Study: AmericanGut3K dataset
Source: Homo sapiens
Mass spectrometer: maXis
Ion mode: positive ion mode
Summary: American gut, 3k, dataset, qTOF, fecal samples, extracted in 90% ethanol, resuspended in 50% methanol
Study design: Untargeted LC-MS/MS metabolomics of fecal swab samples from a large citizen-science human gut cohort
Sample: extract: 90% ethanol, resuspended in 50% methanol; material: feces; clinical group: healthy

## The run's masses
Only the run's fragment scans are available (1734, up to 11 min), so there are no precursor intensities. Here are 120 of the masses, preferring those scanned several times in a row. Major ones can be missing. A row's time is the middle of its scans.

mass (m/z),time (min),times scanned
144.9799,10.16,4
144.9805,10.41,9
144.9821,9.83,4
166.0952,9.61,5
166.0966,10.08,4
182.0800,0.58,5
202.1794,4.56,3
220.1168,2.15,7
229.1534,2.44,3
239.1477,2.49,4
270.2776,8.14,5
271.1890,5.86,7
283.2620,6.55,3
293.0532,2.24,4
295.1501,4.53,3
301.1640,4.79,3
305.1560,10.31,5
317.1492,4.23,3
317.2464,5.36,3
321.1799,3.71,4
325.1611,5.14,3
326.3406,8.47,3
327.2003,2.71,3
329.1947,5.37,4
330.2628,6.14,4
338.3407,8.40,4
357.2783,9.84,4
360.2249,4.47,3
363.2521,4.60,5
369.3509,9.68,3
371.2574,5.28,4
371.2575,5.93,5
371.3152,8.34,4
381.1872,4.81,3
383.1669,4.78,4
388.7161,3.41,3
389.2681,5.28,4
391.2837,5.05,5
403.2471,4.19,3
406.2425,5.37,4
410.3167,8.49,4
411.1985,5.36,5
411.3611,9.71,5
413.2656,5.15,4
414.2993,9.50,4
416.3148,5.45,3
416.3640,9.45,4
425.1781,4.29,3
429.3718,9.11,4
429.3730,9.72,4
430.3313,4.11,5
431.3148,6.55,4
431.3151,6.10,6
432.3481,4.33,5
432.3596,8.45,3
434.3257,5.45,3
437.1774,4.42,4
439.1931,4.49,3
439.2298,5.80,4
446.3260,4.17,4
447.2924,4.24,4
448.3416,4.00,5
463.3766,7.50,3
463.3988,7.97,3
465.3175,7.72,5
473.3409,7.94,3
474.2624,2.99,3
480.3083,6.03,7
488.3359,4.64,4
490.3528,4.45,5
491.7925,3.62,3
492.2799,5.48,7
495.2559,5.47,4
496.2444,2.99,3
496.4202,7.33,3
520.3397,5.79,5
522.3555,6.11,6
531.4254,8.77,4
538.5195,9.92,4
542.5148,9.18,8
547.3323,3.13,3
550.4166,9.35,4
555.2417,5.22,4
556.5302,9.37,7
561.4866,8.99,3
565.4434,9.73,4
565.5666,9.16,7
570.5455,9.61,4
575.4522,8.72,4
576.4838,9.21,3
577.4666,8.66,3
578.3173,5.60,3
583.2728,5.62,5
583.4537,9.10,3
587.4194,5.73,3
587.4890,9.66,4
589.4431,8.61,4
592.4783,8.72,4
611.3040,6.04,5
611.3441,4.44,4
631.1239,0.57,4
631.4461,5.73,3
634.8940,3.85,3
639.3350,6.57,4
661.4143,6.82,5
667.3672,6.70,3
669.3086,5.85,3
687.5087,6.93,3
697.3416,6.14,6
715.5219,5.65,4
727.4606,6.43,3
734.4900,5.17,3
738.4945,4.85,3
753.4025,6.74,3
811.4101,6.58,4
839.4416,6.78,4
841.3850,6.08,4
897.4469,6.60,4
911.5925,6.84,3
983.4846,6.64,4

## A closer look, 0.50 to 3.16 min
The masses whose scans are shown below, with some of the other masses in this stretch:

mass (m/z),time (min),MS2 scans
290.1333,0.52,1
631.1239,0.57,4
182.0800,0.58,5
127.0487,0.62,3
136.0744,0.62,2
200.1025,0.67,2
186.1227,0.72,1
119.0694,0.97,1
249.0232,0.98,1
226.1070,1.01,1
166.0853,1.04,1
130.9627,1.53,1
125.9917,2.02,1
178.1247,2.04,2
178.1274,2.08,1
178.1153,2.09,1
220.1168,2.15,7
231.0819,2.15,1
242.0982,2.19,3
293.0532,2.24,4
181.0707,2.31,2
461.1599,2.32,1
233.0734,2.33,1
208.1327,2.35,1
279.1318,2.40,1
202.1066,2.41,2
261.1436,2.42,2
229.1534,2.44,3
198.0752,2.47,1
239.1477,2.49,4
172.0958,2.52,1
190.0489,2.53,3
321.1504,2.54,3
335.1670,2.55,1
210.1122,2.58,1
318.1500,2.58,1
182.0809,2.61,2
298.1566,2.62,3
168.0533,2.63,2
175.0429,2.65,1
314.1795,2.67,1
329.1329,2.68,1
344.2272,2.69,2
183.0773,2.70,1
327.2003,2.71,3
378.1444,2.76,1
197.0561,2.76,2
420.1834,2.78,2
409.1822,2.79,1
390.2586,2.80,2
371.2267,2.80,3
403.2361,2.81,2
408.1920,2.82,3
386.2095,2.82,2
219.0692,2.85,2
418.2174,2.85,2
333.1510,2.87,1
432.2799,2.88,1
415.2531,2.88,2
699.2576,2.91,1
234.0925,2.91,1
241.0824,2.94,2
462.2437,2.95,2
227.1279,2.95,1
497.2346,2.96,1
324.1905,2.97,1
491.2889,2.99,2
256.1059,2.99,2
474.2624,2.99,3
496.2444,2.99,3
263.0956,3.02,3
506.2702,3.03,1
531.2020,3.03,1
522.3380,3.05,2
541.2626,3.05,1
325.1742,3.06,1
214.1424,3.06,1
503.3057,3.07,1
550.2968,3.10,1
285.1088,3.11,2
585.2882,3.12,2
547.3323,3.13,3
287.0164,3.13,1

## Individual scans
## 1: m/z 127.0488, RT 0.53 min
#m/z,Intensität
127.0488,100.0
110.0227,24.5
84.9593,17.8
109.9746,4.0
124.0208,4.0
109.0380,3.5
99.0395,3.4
C5H7N2O2+; most likely C5H6N2O2 as [M+H]+. No structure assigned.

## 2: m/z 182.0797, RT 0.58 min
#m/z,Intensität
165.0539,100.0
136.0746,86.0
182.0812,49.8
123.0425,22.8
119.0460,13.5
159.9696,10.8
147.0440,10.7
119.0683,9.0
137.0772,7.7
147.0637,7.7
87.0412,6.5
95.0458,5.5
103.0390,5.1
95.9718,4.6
[M+H]+ of C9H11NO3, probably Tyrosine, NC(Cc1ccc(O)cc1)C(=O)O. Estimated probability 0.89. Likely class: Carboxylic acids and derivatives. This scan alone may not settle the call.
Assigned peaks: 103.0390: C4H7O3+ (C5H5N lost); 123.0425: C7H7O2+ (C2H5NO lost); 136.0746: C8H10NO+ tyrosine immonium; 165.0539: C9H9O3+ (NH3 lost); 182.0812: C9H12NO3+ precursor
Candidates for C9H11NO3 [M+H]+, with the chance of each: Tyrosine, NC(Cc1ccc(O)cc1)C(=O)O: 0.89; not listed: 0.11

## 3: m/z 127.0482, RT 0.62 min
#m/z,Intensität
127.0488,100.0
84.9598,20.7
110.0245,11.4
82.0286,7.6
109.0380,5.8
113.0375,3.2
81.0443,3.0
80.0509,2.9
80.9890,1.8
Likely inorganic or metal-containing ion. This scan alone may not settle the call. Estimated probability 0.70.

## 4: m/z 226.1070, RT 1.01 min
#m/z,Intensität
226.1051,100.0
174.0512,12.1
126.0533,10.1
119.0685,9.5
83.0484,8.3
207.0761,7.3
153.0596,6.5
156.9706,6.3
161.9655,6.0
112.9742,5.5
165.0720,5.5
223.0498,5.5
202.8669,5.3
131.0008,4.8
Best ion formula, uncertain: C11H16NO4+. Another ion of the same compound would help confirm this.

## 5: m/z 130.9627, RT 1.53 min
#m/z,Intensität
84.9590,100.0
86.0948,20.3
Likely inorganic or metal-containing ion. This scan alone may not settle the call. Estimated probability 0.75.

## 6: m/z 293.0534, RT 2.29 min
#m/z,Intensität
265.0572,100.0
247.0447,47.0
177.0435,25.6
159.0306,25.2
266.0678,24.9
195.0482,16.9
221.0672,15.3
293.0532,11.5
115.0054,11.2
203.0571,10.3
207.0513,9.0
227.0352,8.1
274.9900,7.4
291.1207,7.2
Likely metal adduct ion. Estimated probability 0.55.

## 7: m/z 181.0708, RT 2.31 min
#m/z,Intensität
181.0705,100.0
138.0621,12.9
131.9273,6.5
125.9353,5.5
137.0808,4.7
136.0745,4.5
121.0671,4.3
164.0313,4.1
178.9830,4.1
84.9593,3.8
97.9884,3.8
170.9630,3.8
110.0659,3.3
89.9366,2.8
Best ion formula, uncertain: C7H9N4O2+. This scan alone may not settle the call.

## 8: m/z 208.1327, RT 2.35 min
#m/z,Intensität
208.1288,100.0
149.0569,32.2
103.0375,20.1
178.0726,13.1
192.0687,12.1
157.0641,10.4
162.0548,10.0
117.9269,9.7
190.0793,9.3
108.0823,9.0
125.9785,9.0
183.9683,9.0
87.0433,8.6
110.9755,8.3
By mass alone: 87.0433 C4H7O2+.

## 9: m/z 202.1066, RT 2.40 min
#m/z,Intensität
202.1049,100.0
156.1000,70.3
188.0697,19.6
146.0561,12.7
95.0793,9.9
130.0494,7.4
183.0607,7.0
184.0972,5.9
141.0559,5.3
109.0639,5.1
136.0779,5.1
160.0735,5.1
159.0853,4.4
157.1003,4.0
C9H16NO4+; most likely C9H15NO4 as [M+H]+. No structure assigned. Estimated probability 0.70. Likely class: Carboxylic acids and derivatives.
Assigned peaks: 109.0639: C7H9O+ (C2H7NO3 lost); 130.0494: C5H8NO3+ (C4H8O lost); 156.1000: C8H14NO2+ (CH2O2 lost); 202.1049: C9H16NO4+ precursor

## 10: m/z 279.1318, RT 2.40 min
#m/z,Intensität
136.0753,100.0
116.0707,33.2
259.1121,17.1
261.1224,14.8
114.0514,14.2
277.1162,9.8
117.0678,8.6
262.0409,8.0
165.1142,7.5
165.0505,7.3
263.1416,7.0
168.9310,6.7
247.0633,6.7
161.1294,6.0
[M+H]+ of C14H18N2O4; a weak lead is tyrosyl-proline, NC(Cc1ccc(O)cc1)C(=O)N1CCCC1C(=O)O or something close to it. Estimated probability 0.59. Likely class: Carboxylic acids and derivatives. This scan alone may not settle the call.
Assigned peaks: 116.0707: C5H10NO2+; 136.0753: C8H10NO+; 261.1224: C14H17N2O3+ (H2O lost)
Candidates for C14H18N2O4 [M+H]+, with the chance of each: tyrosyl-proline, NC(Cc1ccc(O)cc1)C(=O)N1CCCC1C(=O)O: 0.32; not listed: 0.68

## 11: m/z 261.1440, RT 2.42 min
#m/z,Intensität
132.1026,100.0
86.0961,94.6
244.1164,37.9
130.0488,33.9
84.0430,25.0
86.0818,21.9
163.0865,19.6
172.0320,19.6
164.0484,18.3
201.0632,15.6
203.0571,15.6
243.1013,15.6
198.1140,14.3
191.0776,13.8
Precursor loses NH3 to 244.1164. By mass alone: 130.0488 C5H8NO3+, 86.0961 C5H12N+, 84.0430 C4H6NO+.

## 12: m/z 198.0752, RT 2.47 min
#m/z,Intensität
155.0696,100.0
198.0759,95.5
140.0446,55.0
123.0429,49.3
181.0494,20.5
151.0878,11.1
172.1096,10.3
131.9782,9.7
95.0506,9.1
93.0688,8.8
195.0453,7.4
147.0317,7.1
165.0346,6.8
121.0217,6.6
Composition C9H12NO4+; not identified further. Estimated probability 0.98.
Assigned peaks: 93.0688: C7H9+; 123.0429: C7H7O2+ (C2H5NO2 lost); 155.0696: C8H11O3+ (HNCO lost); 198.0759: C9H12NO4+ precursor

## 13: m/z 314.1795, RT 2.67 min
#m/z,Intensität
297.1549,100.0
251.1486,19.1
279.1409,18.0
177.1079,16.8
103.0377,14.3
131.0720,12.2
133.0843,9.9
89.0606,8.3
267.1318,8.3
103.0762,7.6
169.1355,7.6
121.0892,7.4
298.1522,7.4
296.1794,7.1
Precursor loses H2O + NH3 to 279.1409. By mass alone: 103.0377 C4H7O3+.

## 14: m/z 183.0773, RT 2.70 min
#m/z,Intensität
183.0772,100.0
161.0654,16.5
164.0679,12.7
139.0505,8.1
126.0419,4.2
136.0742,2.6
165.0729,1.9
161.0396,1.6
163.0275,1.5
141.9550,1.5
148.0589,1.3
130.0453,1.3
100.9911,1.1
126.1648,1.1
Best ion formula, uncertain: C11H12NaO+. Another ion of the same compound would help confirm this.

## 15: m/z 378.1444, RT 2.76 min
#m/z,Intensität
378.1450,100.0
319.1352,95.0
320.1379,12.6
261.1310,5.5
Best ion formula, uncertain: C14H26NaO10+. The selected precursor is its M+1 isotope peak. Estimated probability 0.77.

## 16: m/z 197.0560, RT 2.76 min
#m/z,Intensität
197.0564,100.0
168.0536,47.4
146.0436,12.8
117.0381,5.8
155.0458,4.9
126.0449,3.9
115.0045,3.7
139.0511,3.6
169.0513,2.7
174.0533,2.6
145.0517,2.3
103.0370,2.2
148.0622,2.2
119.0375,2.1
Precursor loses C2H2O to 155.0458. By mass alone: 168.0536 C10H6N3+.

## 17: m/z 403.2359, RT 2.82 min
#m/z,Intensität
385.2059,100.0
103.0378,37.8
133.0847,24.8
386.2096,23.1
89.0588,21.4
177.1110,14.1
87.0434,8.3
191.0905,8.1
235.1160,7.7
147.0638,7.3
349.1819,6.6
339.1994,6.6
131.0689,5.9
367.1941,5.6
Probably not a sample metabolite as such: magnesium adduct ion, MgC14H36N4O6Na+. Estimated probability 0.73.

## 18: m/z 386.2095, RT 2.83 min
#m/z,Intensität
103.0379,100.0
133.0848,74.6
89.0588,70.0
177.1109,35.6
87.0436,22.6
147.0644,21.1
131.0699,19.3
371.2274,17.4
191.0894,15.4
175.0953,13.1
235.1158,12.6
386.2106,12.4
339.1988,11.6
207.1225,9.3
Probably not a sample metabolite as such: magnesium adduct ion, MgC13H34N2O9+. Estimated probability 0.74.

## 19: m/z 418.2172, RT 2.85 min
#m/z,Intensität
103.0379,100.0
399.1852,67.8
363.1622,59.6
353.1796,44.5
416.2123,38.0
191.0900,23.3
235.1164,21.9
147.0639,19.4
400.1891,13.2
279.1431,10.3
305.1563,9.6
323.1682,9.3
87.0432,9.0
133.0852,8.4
By mass alone: 133.0852 C6H13O3+, 103.0379 C4H7O3+, 87.0432 C4H7O2+.

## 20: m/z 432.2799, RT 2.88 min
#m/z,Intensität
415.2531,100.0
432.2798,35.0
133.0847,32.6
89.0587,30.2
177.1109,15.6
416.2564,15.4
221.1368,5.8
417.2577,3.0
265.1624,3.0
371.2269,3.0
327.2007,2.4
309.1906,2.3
Composition C18H42NO10+; not identified further.

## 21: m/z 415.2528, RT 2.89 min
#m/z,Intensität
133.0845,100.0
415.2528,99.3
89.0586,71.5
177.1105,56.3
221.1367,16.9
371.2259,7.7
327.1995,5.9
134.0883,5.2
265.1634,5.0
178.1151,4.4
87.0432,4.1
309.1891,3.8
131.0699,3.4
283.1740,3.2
Nonaethylene glycol, C18H38O10, [M+H]+, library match (level 2). SMILES OCCOCCOCCOCCOCCOCCOCCOCCOCCO. (Organooxygen compounds).
Assigned peaks: 87.0432: C4H7O2+; 89.0586: C4H9O2+; 131.0699: C6H11O3+; 133.0845: C6H13O3+; 177.1105: C8H17O4+; 221.1367: C10H21O5+; 265.1634: C12H25O6+; 283.1740: C12H27O7+; 309.1891: C14H29O7+; 327.1995: C14H31O8+ (C4H8O2 lost); 371.2259: C16H35O9+ (C2H4O lost); 415.2528: C18H39O10+ precursor

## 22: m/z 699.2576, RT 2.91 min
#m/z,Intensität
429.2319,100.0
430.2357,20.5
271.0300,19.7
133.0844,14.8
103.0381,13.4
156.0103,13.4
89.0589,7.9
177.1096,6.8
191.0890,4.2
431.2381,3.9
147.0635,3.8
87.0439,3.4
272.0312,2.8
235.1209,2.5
By mass alone: 103.0381 C4H7O3+, 89.0589 C4H9O2+.

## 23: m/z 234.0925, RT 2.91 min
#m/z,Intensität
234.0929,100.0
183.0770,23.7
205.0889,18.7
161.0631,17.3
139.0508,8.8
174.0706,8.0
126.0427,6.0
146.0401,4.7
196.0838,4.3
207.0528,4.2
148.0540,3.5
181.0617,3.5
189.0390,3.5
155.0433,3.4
Precursor loses C2H4O2 to 174.0706.

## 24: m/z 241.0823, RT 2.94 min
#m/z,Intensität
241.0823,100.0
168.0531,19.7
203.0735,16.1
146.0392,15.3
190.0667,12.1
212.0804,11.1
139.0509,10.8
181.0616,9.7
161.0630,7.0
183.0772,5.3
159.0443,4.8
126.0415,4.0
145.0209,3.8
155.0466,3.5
Best ion formula, uncertain: C13H14NaO3+. Another ion of the same compound would help confirm this.

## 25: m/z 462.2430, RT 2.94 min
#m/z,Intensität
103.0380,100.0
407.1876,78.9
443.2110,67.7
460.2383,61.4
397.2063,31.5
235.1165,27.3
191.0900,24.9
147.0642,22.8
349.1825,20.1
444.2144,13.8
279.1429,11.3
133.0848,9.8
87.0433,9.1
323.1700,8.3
By mass alone: 103.0380 C4H7O3+, 87.0433 C4H7O2+.

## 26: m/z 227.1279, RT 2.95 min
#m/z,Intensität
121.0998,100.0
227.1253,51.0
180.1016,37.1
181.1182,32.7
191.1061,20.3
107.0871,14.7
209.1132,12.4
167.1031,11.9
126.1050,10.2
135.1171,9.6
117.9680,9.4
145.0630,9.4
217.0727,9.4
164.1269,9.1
C12H19O4+; most likely C12H18O4 as [M+H]+. No structure assigned. Estimated probability 0.81.
Assigned peaks: 121.0998: C9H13+; 145.0630: C10H9O+; 191.1061: C12H15O2+ (2 H2O lost); 227.1253: C12H19O4+ precursor
Candidates for C12H18O4 [M+H]+, with the chance of each: 3,7-dimethyldeca-2,7-dienedioic acid, CC(=CCC(=O)O)CCCC(C)=CC(=O)O: 0.07; petchioic B, CCC1=CC(CC(=O)O)(C(=O)OC)CCC1: 0.04; 3,7-Dimethyl-2E,6E-decadien-1,10-dioic acid, CC(=CC(=O)O)CCC=C(C)CCC(=O)O: 0.03; not listed: 0.86

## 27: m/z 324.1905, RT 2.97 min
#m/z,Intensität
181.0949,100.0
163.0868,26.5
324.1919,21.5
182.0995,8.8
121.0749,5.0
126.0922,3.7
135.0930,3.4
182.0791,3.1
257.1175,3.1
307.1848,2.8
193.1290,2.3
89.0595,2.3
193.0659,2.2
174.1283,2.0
Formula candidates: C16H26N3O4+, score 0.56. The first would be C16H25N3O4 as [M+H]+. Assuming C16H26N3O4+: assigned ions: 181.0949 C9H13N2O2+, 121.0749 C7H9N2+.

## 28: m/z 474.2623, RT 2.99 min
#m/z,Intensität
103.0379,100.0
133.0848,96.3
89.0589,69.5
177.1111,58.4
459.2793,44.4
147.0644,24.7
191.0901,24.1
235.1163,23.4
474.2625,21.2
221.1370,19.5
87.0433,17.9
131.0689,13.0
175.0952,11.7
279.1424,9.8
By mass alone: 103.0379 C4H7O3+, 89.0589 C4H9O2+, 87.0433 C4H7O2+. Formula candidates: C22H40N3O6S+, score 0.42.

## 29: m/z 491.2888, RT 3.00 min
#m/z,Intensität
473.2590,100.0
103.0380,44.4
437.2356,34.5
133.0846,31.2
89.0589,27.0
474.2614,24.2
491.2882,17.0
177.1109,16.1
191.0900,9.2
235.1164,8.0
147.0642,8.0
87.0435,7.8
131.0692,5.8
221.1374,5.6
By mass alone: 103.0380 C4H7O3+, 89.0589 C4H9O2+, 87.0435 C4H7O2+.

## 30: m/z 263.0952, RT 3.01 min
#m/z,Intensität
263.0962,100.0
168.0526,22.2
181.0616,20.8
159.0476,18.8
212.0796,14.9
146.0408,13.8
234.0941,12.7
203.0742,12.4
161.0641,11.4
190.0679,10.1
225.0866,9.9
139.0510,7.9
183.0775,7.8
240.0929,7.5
Precursor loses C2H4O2 to 203.0742.

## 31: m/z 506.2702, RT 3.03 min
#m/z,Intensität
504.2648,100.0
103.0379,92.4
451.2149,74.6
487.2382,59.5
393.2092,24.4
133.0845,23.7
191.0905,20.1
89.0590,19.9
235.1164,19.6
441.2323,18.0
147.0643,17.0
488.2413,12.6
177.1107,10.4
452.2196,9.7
By mass alone: 103.0379 C4H7O3+, 89.0590 C4H9O2+.

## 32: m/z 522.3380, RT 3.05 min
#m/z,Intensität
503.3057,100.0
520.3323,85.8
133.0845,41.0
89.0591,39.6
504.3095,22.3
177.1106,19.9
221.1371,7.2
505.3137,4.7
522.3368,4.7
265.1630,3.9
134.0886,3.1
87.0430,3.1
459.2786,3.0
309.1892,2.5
Best ion formula, uncertain: C22H50NO12+. The selected precursor is its M+2 isotope peak. Estimated probability 0.65.

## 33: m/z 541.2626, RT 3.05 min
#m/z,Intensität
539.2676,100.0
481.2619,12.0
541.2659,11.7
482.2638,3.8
Best ion formula, uncertain: C22H46KO12+. This scan alone may not settle the call. Much of the strong signal is not assigned to this ion.

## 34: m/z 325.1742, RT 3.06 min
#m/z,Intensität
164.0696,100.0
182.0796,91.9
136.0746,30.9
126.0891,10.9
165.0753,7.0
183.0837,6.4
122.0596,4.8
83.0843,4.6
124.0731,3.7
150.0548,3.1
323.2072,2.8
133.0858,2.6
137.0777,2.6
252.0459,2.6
Best ion formula, uncertain: C16H25N2O5+. This spectrum alone may not be enough to confirm it. Estimated probability 0.64.
Assigned peaks: 83.0843: C6H11+; 122.0596: C7H8NO+; 136.0746: C8H10NO+; 164.0696: C9H10NO2+; 182.0796: C9H12NO3+

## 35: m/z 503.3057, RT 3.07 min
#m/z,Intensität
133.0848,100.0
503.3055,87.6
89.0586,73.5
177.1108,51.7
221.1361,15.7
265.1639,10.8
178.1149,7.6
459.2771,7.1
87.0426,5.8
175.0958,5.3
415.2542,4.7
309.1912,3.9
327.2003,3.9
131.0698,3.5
Level 2: undecaethylene glycol | C22H46O12 | [M+H]+ | OCCOCCOCCOCCOCCOCCOCCOCCOCCOCCOCCO. Compound class: Organic oxygen compounds / Organooxygen compounds.
Assigned peaks: 87.0426: C4H7O2+; 89.0586: C4H9O2+; 131.0698: C6H11O3+; 133.0848: C6H13O3+; 175.0958: C8H15O4+; 177.1108: C8H17O4+; 221.1361: C10H21O5+; 265.1639: C12H25O6+; 327.2003: C14H31O8+; 503.3055: C22H47O12+ precursor

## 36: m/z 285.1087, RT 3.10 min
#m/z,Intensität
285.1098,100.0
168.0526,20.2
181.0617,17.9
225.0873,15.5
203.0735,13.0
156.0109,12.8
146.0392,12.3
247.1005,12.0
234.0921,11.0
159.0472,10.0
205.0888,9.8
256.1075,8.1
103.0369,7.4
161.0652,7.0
Precursor loses C2H4O2 to 225.0873.

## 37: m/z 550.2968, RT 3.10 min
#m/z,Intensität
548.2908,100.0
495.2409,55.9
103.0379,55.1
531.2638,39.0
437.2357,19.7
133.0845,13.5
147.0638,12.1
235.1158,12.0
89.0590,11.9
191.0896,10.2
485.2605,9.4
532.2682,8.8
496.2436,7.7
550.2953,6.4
By mass alone: 103.0379 C4H7O3+, 89.0590 C4H9O2+.

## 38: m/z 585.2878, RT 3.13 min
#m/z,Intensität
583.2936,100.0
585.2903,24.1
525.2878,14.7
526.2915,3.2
Best ion formula, uncertain: C24H50KO13+. Another ion of the same compound would help confirm this. Much of the strong signal is not assigned to this ion.

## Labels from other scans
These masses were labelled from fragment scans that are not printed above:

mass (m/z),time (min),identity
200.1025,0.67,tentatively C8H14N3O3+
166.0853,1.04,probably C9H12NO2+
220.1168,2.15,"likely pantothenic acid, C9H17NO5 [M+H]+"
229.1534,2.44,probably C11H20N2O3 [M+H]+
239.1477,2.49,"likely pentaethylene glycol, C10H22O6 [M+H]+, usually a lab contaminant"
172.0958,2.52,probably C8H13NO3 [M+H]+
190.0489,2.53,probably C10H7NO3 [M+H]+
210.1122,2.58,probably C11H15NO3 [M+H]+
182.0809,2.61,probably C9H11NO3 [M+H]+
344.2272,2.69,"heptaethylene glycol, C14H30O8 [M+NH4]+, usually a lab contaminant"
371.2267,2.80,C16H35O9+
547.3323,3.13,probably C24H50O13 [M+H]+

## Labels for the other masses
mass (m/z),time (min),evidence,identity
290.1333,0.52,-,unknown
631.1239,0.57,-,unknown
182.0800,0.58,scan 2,"likely Tyrosine, C9H11NO3 [M+H]+"
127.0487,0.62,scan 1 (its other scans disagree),probably C5H6N2O2 [M+H]+
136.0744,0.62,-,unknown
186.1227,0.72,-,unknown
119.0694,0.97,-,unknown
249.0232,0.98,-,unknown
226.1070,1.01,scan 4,tentatively C11H16NO4+
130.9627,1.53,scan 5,probably an inorganic or metal-containing ion
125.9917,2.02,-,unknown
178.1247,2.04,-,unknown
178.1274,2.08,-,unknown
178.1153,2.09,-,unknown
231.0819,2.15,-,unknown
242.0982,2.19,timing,probably [M+Na]+ of the molecule that gives 220.1168 (likely pantothenic acid)
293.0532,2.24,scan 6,probably a metal adduct ion
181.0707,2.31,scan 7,tentatively C7H9N4O2+
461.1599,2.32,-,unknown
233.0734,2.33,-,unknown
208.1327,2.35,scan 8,unknown
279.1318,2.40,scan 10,"tentatively tyrosyl-proline or an isomer, C14H18N2O4 [M+H]+"
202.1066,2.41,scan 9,probably C9H15NO4 [M+H]+
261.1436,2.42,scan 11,unknown
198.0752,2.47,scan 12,C9H12NO4+
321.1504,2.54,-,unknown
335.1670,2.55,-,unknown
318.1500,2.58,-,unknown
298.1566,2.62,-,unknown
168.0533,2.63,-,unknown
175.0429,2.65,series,"probably a PEG-type polymer or detergent, one of a series 44.026 Da apart in neutral mass"
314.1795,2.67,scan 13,unknown
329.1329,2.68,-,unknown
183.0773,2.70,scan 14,tentatively C11H12NaO+
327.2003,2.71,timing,"probably [M+H]+ of the molecule that gives 344.2272 (heptaethylene glycol), usually a lab contaminant"
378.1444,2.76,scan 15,perhaps an isotope peak of C14H26NaO10+
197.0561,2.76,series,"probably a PEG-type polymer or detergent, one of a series 44.026 Da apart in neutral mass"
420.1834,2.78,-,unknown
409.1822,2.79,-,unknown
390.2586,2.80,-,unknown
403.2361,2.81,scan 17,probably a magnesium adduct ion
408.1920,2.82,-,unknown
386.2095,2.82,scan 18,probably a magnesium adduct ion
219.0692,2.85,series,"probably a PEG-type polymer or detergent, one of a series 44.026 Da apart in neutral mass"
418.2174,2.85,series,"probably a PEG-type polymer or detergent, one of a series 44.026 Da apart in neutral mass"
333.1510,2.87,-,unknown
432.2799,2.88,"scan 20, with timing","probably [M+NH4]+ of the molecule that gives 415.2531 (putatively Nonaethylene glycol), usually a lab contaminant"
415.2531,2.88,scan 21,"putatively Nonaethylene glycol, C18H38O10 [M+H]+, usually a lab contaminant"
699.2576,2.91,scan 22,unknown
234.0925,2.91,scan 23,unknown
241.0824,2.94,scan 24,"tentatively C13H14NaO3+, in a PEG-type series, so probably a contaminant"
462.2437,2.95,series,"probably a PEG-type polymer or detergent, one of a series 44.026 Da apart in neutral mass"
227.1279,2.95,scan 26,probably C12H18O4 [M+H]+
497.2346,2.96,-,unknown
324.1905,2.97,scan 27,unknown
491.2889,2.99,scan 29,unknown
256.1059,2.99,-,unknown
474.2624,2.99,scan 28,unknown
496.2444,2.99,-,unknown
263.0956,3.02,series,"probably a PEG-type polymer or detergent, one of a series 44.026 Da apart in neutral mass"
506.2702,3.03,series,"probably a PEG-type polymer or detergent, one of a series 44.026 Da apart in neutral mass"
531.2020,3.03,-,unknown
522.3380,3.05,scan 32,perhaps an isotope peak of C22H50NO12+
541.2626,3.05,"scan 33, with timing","probably [M+K]+ of the molecule that gives 503.3057 (putatively undecaethylene glycol), usually a lab contaminant"
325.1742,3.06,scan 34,tentatively C16H25N2O5+
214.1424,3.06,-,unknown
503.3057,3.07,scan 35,"putatively undecaethylene glycol, C22H46O12 [M+H]+, usually a lab contaminant"
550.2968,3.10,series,"probably a PEG-type polymer or detergent, one of a series 44.026 Da apart in neutral mass"
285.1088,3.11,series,"probably a PEG-type polymer or detergent, one of a series 44.026 Da apart in neutral mass"
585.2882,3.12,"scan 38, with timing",probably [M+K]+ of the molecule that gives 547.3323 (C24H50O13)
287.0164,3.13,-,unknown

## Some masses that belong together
- At 2.15 min, 2 masses probably come from one molecule, likely pantothenic acid (C9H17NO5): 220.1168 [M+H]+ and 242.0982 [M+Na]+.
- At 2.69 min, 2 masses probably come from one molecule, heptaethylene glycol (C14H30O8), usually a lab contaminant: 344.2272 [M+NH4]+ and 327.2003 [M+H]+.
- At 2.88 min, 2 masses probably come from one molecule, putatively Nonaethylene glycol (C18H38O10), usually a lab contaminant: 415.2531 [M+H]+ and 432.2799 [M+NH4]+.
- At 3.07 min, 2 masses probably come from one molecule, putatively undecaethylene glycol (C22H46O12), usually a lab contaminant: 503.3057 [M+H]+ and 541.2626 [M+K]+.
- At 3.13 min, 2 masses probably come from one molecule, C24H50O13: 547.3323 [M+H]+ and 585.2882 [M+K]+.